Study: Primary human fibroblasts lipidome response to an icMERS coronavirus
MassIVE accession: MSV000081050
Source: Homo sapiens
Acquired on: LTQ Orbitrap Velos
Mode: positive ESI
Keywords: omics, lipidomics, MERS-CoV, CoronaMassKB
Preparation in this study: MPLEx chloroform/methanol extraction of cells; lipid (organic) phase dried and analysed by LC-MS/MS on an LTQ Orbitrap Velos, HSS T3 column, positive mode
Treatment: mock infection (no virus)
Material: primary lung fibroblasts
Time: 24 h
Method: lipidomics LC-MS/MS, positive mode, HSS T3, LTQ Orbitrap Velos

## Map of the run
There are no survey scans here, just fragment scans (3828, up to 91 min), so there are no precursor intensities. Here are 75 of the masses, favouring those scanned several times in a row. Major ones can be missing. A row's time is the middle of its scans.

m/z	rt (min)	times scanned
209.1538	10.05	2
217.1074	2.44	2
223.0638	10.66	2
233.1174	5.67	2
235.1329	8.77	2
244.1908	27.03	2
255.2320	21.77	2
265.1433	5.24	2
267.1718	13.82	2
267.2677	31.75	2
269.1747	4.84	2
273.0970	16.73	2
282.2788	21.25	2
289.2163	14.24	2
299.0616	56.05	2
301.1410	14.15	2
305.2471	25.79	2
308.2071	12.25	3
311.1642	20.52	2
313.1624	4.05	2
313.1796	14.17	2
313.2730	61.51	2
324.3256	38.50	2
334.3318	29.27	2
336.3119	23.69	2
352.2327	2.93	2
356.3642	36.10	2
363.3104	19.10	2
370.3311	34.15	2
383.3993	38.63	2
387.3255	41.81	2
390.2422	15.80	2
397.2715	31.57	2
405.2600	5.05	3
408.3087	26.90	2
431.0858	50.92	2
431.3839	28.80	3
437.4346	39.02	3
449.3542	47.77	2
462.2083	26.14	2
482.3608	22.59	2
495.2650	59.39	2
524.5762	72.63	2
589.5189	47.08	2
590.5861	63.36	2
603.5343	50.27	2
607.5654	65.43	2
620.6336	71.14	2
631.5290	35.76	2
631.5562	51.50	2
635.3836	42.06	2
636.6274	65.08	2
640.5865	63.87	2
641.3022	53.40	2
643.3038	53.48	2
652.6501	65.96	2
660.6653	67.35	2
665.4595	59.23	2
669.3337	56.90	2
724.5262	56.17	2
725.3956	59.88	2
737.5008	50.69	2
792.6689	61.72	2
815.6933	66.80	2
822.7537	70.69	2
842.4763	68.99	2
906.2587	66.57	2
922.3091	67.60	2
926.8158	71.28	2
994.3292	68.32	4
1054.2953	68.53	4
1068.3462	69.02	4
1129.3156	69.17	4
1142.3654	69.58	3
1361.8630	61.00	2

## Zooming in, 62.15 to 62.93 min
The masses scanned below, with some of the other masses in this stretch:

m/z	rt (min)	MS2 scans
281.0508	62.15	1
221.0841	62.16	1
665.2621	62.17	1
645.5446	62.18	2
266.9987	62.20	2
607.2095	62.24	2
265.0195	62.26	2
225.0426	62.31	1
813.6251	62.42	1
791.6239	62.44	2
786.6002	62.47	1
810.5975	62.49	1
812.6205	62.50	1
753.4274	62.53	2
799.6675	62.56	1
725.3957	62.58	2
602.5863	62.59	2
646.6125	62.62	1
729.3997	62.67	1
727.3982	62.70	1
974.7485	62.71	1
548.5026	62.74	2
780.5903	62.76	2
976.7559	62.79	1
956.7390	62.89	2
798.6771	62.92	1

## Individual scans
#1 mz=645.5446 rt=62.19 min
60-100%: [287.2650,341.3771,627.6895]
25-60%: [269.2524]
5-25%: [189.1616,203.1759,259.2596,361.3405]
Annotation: Composition C41H73O5+; not identified further. A better scan would help confirm this. Much of the strong signal is not assigned to this ion.

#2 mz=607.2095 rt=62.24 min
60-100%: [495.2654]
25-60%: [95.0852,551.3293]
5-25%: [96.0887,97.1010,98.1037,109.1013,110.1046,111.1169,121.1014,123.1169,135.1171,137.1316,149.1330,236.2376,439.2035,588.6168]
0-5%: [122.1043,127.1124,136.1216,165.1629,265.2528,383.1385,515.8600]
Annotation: Fragments with one fitting formula: 149.1330 C11H17+, 137.1316 C10H17+, 135.1171 C10H15+, 123.1169 C9H15+, 121.1014 C9H13+, 111.1169 C8H15+, 109.1013 C8H13+, 97.1010 C7H13+, 95.0852 C7H11+. No confident formula. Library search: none.

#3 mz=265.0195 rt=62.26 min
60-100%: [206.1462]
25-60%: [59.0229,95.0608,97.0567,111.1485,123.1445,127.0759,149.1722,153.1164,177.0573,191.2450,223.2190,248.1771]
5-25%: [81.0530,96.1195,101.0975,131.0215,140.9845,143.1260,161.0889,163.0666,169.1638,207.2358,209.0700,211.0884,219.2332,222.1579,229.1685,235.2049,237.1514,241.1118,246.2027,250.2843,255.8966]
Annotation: No confident formula. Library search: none.

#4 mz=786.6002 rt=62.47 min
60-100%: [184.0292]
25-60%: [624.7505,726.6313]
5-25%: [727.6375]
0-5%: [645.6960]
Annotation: Best ion formula, uncertain: C44H85NO8P+. A better scan would help confirm this.

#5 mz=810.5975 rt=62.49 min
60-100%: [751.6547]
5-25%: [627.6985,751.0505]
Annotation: Composition C44H86NNaO8P+; not identified further. A better scan would help confirm this. Much of the strong signal is not assigned to this ion.

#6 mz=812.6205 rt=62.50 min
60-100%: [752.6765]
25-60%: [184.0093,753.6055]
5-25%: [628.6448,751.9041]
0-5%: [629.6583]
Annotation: Best ion formula, uncertain: C46H87NO8P+. A better scan would help confirm this. Much of the strong signal is not assigned to this ion.

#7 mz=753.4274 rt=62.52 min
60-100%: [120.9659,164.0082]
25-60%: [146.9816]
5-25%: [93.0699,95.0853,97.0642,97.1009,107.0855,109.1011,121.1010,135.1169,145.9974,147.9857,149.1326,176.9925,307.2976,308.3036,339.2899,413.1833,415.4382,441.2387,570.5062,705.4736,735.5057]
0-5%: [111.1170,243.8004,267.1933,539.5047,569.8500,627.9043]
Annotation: Fragments with one fitting formula: 149.1326 C11H17+, 135.1169 C10H15+, 121.1010 C9H13+, 109.1011 C8H13+, 107.0855 C8H11+, 97.1009 C7H13+, 95.0853 C7H11+, 93.0699 C7H9+. No confident formula. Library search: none.

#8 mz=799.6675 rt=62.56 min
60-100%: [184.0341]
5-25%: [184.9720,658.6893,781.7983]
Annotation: Best ion formula, uncertain: C46H92N2O6P+. A better scan would help confirm this. Much of the strong signal is not assigned to this ion.

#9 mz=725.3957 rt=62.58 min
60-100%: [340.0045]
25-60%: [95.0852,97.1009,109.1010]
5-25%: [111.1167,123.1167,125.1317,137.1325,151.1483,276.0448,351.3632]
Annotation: Fragments with one fitting formula: 151.1483 C11H19+, 137.1325 C10H17+, 125.1317 C9H17+, 123.1167 C9H15+, 111.1167 C8H15+, 109.1010 C8H13+, 97.1009 C7H13+, 95.0852 C7H11+. No confident formula. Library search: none.

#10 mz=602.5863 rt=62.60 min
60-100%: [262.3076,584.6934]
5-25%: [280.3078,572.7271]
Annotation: Composition C40H76NO2+; not identified further. A better scan would help confirm this. Much of the strong signal is not assigned to this ion.

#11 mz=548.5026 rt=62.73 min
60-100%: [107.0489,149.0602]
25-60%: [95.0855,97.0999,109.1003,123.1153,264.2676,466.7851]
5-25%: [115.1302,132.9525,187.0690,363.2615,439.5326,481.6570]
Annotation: Best ion formula, uncertain: C35H66NO3+. A better scan would help confirm this. Estimated probability 0.75.
Fragment ions:
95.0855 = C7H11+
107.0489 = C7H7O+
109.1003 = C8H13+
149.0602 = C9H9O2+
264.2676 = C18H34N+

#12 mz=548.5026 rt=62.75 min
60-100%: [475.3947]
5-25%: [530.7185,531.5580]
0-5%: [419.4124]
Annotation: Best ion formula, uncertain: C35H66NO3+. A better scan would help confirm this. Much of the strong signal is not assigned to this ion.

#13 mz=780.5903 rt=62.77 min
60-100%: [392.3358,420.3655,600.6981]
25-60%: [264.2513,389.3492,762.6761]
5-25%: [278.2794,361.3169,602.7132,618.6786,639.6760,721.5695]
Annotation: Best ion formula, uncertain: C45H83NO7P+.

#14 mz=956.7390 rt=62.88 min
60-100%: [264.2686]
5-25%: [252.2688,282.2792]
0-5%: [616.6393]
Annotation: A weak lead: Hex2Cer 42:1;O2, C54H103NO13, [M+H-H2O]+. Estimated probability 0.67.
Fragment ions:
252.2688 = C17H34N+
264.2686 = C18H34N+
282.2792 = C18H36NO+
616.6393 = C42H82NO+

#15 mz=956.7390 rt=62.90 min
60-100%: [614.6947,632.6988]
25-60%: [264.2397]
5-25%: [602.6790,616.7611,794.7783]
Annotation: Composition C54H102NO12+; not identified further. A better scan would help confirm this.

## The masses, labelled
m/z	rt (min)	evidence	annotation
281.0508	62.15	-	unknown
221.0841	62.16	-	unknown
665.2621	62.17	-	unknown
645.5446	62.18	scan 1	probably C41H73O5+ (the spectrum may be mixed)
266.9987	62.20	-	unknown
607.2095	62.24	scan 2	unknown
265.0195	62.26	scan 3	unknown
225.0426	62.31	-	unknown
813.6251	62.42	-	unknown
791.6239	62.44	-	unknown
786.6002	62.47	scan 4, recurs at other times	tentatively C44H85NO8P+ (perhaps background, or a peak's tail)
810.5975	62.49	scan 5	probably C44H86NNaO8P+ (the spectrum may be mixed)
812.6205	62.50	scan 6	tentatively C46H87NO8P+ (the spectrum may be mixed)
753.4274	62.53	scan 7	unknown
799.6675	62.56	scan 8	tentatively C46H92N2O6P+ (the spectrum may be mixed)
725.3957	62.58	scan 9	unknown
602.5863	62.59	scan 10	probably C40H76NO2+ (the spectrum may be mixed)
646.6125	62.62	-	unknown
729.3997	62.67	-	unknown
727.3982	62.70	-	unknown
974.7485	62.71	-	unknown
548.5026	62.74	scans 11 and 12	tentatively C35H66NO3+
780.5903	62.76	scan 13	tentatively C45H83NO7P+
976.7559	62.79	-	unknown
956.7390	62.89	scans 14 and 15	tentatively Hex2Cer 42:1;O2, C54H103NO13 [M+H-H2O]+
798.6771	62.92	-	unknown